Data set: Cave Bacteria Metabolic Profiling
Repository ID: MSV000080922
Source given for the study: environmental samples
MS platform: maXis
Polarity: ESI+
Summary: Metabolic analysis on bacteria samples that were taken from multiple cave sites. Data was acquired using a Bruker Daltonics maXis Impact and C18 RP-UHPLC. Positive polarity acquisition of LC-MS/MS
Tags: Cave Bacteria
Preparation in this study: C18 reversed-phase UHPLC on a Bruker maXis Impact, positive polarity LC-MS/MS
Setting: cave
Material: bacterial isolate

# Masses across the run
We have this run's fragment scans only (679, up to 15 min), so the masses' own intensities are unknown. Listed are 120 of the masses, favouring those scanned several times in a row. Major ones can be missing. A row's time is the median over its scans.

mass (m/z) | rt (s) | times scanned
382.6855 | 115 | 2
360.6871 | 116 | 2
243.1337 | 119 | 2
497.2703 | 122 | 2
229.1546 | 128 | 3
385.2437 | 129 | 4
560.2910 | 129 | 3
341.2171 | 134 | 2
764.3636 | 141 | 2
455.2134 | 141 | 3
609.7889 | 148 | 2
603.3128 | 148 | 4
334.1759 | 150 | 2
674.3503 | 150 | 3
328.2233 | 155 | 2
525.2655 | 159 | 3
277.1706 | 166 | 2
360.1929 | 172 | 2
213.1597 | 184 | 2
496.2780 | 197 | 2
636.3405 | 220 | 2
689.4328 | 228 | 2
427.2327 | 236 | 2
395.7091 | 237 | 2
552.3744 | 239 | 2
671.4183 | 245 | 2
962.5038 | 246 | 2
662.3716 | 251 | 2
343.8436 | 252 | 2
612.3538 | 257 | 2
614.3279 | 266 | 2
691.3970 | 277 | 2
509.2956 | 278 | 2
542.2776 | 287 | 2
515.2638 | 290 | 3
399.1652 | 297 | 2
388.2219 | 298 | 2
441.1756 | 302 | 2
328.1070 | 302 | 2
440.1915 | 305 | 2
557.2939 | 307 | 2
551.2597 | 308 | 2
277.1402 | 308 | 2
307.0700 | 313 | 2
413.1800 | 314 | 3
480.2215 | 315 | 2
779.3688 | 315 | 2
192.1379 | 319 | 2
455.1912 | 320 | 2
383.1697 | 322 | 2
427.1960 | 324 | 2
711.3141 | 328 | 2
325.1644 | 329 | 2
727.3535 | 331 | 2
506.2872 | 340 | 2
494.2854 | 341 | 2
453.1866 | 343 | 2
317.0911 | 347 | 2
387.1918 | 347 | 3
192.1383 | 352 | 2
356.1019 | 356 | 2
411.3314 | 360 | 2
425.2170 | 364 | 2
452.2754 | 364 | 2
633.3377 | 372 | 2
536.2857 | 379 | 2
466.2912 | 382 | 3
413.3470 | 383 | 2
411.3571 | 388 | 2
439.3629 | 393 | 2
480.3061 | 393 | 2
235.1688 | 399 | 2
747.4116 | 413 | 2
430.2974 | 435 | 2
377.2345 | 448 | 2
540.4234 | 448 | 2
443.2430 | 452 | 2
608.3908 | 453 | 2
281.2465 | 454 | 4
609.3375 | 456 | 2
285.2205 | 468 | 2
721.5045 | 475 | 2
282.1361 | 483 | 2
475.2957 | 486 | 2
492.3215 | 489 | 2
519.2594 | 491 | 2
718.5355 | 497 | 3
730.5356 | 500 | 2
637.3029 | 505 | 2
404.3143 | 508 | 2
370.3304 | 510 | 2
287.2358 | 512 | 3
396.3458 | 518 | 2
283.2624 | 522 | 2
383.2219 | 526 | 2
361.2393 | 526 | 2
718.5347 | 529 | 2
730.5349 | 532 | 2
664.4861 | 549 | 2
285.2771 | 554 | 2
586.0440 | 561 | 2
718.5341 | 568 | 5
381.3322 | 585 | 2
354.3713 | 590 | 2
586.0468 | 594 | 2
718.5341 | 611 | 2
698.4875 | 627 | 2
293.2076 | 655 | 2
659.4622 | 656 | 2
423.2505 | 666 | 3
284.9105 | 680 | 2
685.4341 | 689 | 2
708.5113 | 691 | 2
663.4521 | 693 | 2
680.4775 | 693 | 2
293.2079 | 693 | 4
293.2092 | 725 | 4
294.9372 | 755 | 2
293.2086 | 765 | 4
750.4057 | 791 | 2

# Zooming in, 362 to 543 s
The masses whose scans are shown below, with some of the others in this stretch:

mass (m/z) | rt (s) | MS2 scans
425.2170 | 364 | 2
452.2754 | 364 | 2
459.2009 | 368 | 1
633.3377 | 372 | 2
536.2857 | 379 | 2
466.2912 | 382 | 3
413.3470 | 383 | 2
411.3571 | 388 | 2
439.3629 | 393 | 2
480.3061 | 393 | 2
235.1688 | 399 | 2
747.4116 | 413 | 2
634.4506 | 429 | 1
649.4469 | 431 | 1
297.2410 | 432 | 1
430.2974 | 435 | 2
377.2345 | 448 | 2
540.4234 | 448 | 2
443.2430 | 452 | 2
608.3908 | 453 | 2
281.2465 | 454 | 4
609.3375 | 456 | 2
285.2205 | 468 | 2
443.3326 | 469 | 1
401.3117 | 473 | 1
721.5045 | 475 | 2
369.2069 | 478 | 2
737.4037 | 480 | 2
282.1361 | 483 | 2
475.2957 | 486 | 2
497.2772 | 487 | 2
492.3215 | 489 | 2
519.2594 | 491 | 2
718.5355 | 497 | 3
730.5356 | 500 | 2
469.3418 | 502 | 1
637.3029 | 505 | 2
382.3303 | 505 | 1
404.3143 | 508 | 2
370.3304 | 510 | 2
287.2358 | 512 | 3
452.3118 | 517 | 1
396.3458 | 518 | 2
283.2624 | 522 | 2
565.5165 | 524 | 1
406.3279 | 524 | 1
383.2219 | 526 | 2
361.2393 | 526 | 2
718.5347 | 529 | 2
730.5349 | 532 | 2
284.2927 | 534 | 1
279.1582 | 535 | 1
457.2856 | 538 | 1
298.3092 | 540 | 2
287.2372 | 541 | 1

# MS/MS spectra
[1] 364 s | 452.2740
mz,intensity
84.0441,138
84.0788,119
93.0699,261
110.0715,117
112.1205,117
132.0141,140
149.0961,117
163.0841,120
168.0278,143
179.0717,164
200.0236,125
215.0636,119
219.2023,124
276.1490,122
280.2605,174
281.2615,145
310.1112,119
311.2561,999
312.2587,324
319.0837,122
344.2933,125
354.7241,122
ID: Tentatively the lipid LPE 16:1 (C21H42NO7P, [M+H]+). This scan alone may not settle the call.
Peak assignments: 311.2561 C19H35O3+; 280.2605 C18H34NO+; 179.0717 C10H11O3+; 168.0278 C7H6NO4+; 149.0961 C10H13O+; 93.0699 C7H9+; 84.0441 C4H6NO+

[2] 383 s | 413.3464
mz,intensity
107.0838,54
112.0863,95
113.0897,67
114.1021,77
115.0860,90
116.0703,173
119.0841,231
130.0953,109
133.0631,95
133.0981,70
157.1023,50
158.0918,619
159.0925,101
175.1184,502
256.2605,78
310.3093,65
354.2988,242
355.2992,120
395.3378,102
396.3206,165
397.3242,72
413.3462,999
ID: Formula C22H44N4O3, ion [M+H]+. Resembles C16:0 N-Acyl Arginine (CCCCCCCCCCCCCCCC(=O)NC(CCCN=C(N)N)C(=O)O) but not peak for peak; possibly an isomer. Chain, branch and double-bond positions are not determined.
Peak assignments: 413.3462 precursor; 396.3206 C22H42N3O3+; 395.3378 C22H43N4O2+; 355.2992 C20H39N2O3+; 354.2988 C21H40NO3+; 310.3093 C20H40NO+; 175.1184 C6H15N4O2+; 158.0918 C6H12N3O2+; 157.1023 C12H13+; 133.0981 C5H13N2O2+; 116.0703 C5H10NO2+; 115.0860 C5H11N2O+; 114.1021 C5H12N3+; 112.0863 C5H10N3+

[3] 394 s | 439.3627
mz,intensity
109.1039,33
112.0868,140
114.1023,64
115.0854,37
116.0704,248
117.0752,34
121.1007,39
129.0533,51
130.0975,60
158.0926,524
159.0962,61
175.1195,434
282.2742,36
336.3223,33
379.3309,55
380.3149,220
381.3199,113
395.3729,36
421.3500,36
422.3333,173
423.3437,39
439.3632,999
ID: Ion C24H47N4O3+, likely [M+H]+ of C24H46N4O3; structure open. Likely class: Carboxylic acids and derivatives.
Peak assignments: 439.3632 precursor; 422.3333 C24H44N3O3+; 421.3500 C24H45N4O2+; 395.3729 C23H47N4O+; 381.3199 C21H41N4O2+; 380.3149 C23H42NO3+; 379.3309 C23H43N2O2+; 175.1195 C6H15N4O2+; 158.0926 C6H12N3O2+; 130.0975 C5H12N3O+; 121.1007 C9H13+; 116.0704 C5H10NO2+; 115.0854 C5H11N2O+; 114.1023 C5H12N3+; 112.0868 C5H10N3+

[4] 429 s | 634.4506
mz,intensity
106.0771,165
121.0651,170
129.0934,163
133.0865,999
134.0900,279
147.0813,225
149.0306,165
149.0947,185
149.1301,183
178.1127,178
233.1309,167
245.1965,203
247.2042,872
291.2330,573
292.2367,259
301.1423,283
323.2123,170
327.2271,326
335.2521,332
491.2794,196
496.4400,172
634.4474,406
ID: The ion is C33H64NO10+.
Peak assignments: 634.4474 precursor; 496.4400 C30H58NO4+; 301.1423 C18H21O4+; 291.2330 C19H31O2+; 247.2042 C17H27O+; 233.1309 C18H17+; 149.0947 C10H13O+; 147.0813 C10H11O+; 133.0865 C6H13O3+; 121.0651 C8H9O+

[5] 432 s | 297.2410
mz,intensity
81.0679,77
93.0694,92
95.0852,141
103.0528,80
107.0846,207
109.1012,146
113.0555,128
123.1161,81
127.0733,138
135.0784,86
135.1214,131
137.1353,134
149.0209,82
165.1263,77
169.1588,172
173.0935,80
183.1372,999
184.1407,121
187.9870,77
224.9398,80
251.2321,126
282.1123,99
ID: Best ion formula, uncertain: C18H33O3+.
Peak assignments: 183.1372 C11H19O2+; 169.1588 C11H21O+; 165.1263 C11H17O+; 123.1161 C9H15+; 109.1012 C8H13+; 107.0846 C8H11+; 103.0528 C8H7+; 95.0852 C7H11+; 93.0694 C7H9+

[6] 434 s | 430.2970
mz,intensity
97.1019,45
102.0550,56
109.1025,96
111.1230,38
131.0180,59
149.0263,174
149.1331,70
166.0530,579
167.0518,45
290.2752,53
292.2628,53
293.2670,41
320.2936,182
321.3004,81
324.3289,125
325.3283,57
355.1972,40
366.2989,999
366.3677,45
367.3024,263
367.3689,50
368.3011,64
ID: Ion C23H44NO4S+, likely [M+H]+ of C23H43NO4S; structure open. Likely class: Carboxylic acids and derivatives.
Peak assignments: 368.3011 C22H42NOS+; 366.2989 C22H40NO3+; 324.3289 C21H42NO+; 320.2936 C21H38NO+; 292.2628 C19H34NO+; 167.0518 C9H11OS+; 166.0530 C5H12NO3S+; 149.1331 C11H17+; 149.0263 C5H9O3S+; 131.0180 C5H7O2S+; 109.1025 C8H13+; 102.0550 C4H8NO2+; 97.1019 C7H13+

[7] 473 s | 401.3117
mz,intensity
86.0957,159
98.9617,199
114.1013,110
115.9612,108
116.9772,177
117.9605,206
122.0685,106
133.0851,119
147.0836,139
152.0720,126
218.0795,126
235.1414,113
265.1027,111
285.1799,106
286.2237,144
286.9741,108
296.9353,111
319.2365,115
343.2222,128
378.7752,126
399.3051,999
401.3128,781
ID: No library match. No confident formula. Small ions: 86.0957 C5H12N+.

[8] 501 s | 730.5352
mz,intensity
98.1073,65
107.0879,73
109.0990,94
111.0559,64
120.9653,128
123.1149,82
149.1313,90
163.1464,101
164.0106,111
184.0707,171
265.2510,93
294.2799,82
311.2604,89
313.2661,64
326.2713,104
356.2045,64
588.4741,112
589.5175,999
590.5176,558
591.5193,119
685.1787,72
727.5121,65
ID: The ion is C40H77NO8P+. Likely class: Glycerophospholipids.
Peak assignments: 590.5176 C37H68NO4+; 589.5175 C38H69O4+; 588.4741 C33H67NO5P+; 326.2713 C19H36NO3+; 311.2604 C19H35O3+; 294.2799 C19H36NO+; 265.2510 C18H33O+; 164.0106 C4H7NO4P+; 163.1464 C12H19+; 149.1313 C11H17+

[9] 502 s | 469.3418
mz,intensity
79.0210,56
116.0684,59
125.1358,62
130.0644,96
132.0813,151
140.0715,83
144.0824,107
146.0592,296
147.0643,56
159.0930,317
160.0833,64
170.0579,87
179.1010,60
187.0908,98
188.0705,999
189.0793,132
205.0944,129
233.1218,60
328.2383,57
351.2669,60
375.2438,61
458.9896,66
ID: [M+H]+ of C29H44N2O3. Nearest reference: FA 18:1 amide of tryptophan; the fit is partial. Class: N-acyl amide.
Peak assignments: 188.0705 C11H10NO2+; 159.0930 C10H11N2+; 146.0592 C9H8NO+; 144.0824 C10H10N+; 132.0813 C9H10N+; 130.0644 C9H8N+

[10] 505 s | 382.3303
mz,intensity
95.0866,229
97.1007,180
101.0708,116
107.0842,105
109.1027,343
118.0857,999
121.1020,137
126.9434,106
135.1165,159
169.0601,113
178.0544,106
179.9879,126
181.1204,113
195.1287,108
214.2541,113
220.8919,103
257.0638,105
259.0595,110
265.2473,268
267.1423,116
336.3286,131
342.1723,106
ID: The ion is C23H44NO3+. Likely class: Carboxylic acids and derivatives.
Peak assignments: 336.3286 C22H42NO+; 214.2541 C14H32N+; 181.1204 C11H17O2+; 135.1165 C10H15+; 121.1020 C9H13+; 118.0857 C5H12NO2+; 109.1027 C8H13+; 107.0842 C8H11+; 97.1007 C7H13+; 95.0866 C7H11+

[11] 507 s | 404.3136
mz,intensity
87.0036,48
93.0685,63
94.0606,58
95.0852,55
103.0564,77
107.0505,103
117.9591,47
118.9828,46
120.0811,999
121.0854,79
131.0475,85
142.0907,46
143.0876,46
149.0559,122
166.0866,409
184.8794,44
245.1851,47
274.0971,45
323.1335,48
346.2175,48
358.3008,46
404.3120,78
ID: Tentatively Phe-C16:0, CCCCCCCCCCCCCCCC(=O)NC(Cc1ccccc1)C(=O)O or a related isomer (C25H41NO3, [M+H]+). Likely class: Carboxylic acids and derivatives.
Peak assignments: 404.3120 precursor; 166.0866 C9H12NO2+; 131.0475 C9H7O+; 120.0811 C8H10N+; 107.0505 C7H7O+; 95.0852 C7H11+; 93.0685 C7H9+

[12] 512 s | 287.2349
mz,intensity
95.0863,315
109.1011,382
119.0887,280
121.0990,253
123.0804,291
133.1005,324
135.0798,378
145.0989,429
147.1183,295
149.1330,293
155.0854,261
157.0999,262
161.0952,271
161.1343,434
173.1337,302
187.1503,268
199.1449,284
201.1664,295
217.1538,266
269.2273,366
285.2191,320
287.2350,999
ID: Best ion formula, uncertain: C20H31O+.
Ranked candidates for C20H30O [M+H]+: CC(=O)C1=C2CC(C)=CC3C(C(C)C)CCC3(C)C2CC1 (0.07); C=C1CCC2C(C)=CCC3C(C(C)C)CC(=O)C3(C)CC12 (0.03); something else (0.90)
Peak assignments: 287.2350 precursor; 269.2273 C20H29+; 187.1503 C14H19+; 173.1337 C13H17+; 161.1343 C12H17+; 161.0952 C11H13O+; 157.0999 C12H13+; 155.0854 C12H11+; 149.1330 C11H17+; 147.1183 C11H15+; 135.0798 C9H11O+; 133.1005 C10H13+; 123.0804 C8H11O+; 109.1011 C8H13+; 95.0863 C7H11+

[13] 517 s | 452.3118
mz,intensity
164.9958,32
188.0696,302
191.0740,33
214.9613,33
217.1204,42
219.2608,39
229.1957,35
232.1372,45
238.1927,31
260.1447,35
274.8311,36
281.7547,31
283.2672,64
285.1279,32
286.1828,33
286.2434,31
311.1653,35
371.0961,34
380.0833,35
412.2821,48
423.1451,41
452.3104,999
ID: The ion is C27H43NNaO3+. This ion alone may not settle the call.

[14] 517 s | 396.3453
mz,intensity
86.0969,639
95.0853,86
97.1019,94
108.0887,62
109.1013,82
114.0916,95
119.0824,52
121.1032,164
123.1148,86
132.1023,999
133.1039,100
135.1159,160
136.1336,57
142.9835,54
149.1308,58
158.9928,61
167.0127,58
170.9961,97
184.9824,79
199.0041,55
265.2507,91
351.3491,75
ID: Tentatively the lipid FA 18:1 amide of leucine (C24H45NO3, [M+H]+).
Peak assignments: 265.2507 C18H33O+; 149.1308 C11H17+; 135.1159 C10H15+; 132.1023 C6H14NO2+; 121.1032 C9H13+; 114.0916 C6H12NO+; 109.1013 C8H13+; 97.1019 C7H13+; 95.0853 C7H11+; 86.0969 C5H12N+

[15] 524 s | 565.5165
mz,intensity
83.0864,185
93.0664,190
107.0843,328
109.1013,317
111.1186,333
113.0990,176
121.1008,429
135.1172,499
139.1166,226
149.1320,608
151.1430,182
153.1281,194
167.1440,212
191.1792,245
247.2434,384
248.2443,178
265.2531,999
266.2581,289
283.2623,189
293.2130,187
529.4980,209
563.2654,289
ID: The ion is C36H69O4+. Likely class: Fatty Acyls.
Peak assignments: 529.4980 C36H65O2+; 293.2130 C18H29O3+; 283.2623 C18H35O2+; 265.2531 C18H33O+; 247.2434 C18H31+; 191.1792 C14H23+; 167.1440 C11H19O+; 153.1281 C10H17O+; 149.1320 C11H17+; 135.1172 C10H15+; 121.1008 C9H13+; 111.1186 C8H15+; 109.1013 C8H13+; 107.0843 C8H11+; 83.0864 C6H11+

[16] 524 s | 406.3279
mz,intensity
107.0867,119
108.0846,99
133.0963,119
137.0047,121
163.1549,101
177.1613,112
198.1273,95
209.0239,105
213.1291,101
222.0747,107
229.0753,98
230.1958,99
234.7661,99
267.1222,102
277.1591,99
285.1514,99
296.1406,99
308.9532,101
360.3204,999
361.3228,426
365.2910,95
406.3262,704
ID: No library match. Tentative formulas, best first: C20H44N3O5+ 0.12. Mass differences fit CH2O2 to 360.3204. Small ions: 163.1549 C6H19N4O+, 107.0867 C8H11+.

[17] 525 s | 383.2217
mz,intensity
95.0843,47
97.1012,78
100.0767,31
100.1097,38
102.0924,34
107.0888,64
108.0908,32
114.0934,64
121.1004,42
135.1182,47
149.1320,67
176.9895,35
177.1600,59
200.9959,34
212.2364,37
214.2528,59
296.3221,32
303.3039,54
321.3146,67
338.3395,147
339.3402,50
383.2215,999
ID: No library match. No confident formula. Small ions: 135.1182 C10H15+, 97.1012 C7H13+.

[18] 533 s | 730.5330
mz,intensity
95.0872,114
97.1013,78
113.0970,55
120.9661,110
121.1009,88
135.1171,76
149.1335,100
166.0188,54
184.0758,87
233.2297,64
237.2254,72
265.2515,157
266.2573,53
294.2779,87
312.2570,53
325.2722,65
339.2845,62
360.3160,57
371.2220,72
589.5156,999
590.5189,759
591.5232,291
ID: The ion is C40H77NO8P+. Likely class: Glycerophospholipids.
Peak assignments: 589.5156 C38H69O4+; 325.2722 C20H37O3+; 294.2779 C19H36NO+; 265.2515 C18H33O+; 184.0758 C12H10NO+; 149.1335 C11H17+; 135.1171 C10H15+; 121.1009 C9H13+; 113.0970 C7H13O+; 97.1013 C7H13+; 95.0872 C7H11+

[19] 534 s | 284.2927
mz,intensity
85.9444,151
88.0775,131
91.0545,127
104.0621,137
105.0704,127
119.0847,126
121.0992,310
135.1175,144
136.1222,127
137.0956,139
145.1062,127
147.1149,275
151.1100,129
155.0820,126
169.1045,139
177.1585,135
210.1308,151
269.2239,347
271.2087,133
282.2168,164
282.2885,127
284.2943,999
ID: Best ion formula, uncertain: C18H38NO+. This scan alone may not settle the call. Much of the strong signal is not assigned to this ion.

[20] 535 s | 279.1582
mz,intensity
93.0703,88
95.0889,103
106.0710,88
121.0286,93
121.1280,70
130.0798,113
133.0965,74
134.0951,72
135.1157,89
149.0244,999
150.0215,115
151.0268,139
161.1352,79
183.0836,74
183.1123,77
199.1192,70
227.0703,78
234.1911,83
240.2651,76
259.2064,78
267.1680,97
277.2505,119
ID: Ion C16H23O4+, likely [M+H]+ of C16H22O4; structure open. Likely class: Benzene and substituted derivatives.
Ranked candidates for C16H22O4 [M+H]+: Dibutyl phthalate, CCCCOC(=O)c1ccccc1C(=O)OCCCC (0.23); Octyl hydrogen phthalate, CCCCCCCCOC(=O)c1ccccc1C(=O)O (0.04); something else (0.73)
Peak assignments: 149.0244 C8H5O3+; 135.1157 C10H15+; 121.0286 C7H5O2+; 93.0703 C7H9+

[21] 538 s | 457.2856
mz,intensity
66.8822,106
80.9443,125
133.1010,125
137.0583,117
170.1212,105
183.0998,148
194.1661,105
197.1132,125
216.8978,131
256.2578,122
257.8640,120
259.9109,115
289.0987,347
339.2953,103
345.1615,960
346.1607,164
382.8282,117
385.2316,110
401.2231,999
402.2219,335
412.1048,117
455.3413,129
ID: Best ion formula, uncertain: C28H42O3P+. This ion alone may not settle the call.
Peak assignments: 401.2231 C24H34O3P+; 345.1615 C20H26O3P+; 289.0987 C16H18O3P+; 133.1010 C10H13+

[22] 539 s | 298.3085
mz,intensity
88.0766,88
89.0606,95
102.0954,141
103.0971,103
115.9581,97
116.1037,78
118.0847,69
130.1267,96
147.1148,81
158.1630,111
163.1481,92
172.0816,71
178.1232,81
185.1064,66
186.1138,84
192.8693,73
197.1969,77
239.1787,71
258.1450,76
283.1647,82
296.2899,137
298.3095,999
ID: Best ion formula, uncertain: C19H40NO+. This scan alone may not settle the call.

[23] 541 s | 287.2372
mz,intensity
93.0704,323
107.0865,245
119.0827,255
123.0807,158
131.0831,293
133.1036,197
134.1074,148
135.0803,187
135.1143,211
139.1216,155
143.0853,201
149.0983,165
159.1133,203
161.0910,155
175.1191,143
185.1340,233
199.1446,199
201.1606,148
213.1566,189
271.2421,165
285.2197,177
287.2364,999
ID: The ion is C20H31O+.

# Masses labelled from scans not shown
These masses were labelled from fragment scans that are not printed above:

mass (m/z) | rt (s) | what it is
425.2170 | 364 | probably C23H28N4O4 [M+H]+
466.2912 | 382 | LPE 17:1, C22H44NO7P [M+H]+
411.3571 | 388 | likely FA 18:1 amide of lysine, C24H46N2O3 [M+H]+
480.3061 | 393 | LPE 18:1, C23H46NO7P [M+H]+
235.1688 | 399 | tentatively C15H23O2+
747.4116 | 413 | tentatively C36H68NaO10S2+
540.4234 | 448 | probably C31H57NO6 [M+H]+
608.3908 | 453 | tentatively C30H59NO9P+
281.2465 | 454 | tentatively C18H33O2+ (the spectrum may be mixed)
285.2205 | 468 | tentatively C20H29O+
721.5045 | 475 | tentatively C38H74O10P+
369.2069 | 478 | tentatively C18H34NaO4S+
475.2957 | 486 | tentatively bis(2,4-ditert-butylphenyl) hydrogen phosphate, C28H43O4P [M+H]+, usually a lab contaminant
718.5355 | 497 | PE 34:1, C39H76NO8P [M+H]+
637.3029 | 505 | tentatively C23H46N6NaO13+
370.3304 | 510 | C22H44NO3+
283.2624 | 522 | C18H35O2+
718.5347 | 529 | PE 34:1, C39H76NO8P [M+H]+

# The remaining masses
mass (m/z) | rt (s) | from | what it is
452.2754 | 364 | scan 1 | tentatively LPE 16:1, C21H42NO7P [M+H]+
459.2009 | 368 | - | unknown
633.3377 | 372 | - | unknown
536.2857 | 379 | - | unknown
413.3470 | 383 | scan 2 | tentatively C16:0 N-Acyl Arginine or an isomer, C22H44N4O3 [M+H]+
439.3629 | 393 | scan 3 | probably C24H46N4O3 [M+H]+
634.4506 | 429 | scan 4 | C33H64NO10+
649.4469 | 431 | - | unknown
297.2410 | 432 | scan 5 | tentatively C18H33O3+
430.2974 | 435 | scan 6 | probably C23H43NO4S [M+H]+
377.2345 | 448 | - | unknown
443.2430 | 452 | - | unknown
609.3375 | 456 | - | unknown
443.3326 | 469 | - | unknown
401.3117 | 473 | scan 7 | unknown
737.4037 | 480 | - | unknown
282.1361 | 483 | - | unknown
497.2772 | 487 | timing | probably [M+Na]+ of the molecule that gives 475.2957 (C28H43O4P), usually a lab contaminant
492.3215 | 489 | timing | probably [M+NH4]+ of the molecule that gives 475.2957 (C28H43O4P), usually a lab contaminant
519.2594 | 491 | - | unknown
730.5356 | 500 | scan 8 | C40H77NO8P+
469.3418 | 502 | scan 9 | tentatively FA 18:1 amide of tryptophan or an isomer, C29H44N2O3 [M+H]+
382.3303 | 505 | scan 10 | C23H44NO3+
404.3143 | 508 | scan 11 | tentatively Phe-C16:0 or an isomer, C25H41NO3 [M+H]+
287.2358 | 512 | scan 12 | tentatively C20H31O+
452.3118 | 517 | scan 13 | probably C27H43NNaO3+
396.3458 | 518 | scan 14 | tentatively FA 18:1 amide of leucine, C24H45NO3 [M+H]+
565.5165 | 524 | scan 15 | C36H69O4+
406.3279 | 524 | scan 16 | unknown
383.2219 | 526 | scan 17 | unknown
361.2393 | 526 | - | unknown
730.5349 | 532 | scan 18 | C40H77NO8P+
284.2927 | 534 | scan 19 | tentatively C18H38NO+ (the spectrum may be mixed)
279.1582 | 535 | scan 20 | probably C16H22O4 [M+H]+
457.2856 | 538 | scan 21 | tentatively C28H42O3P+
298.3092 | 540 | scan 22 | tentatively C19H40NO+
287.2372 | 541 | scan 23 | probably C20H31O+

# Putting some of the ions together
- At 486 s, 3 masses probably come from one molecule, tentatively bis(2,4-ditert-butylphenyl) hydrogen phosphate (C28H43O4P), usually a lab contaminant: 475.2957 [M+H]+, 497.2772 [M+Na]+ and 492.3215 [M+NH4]+.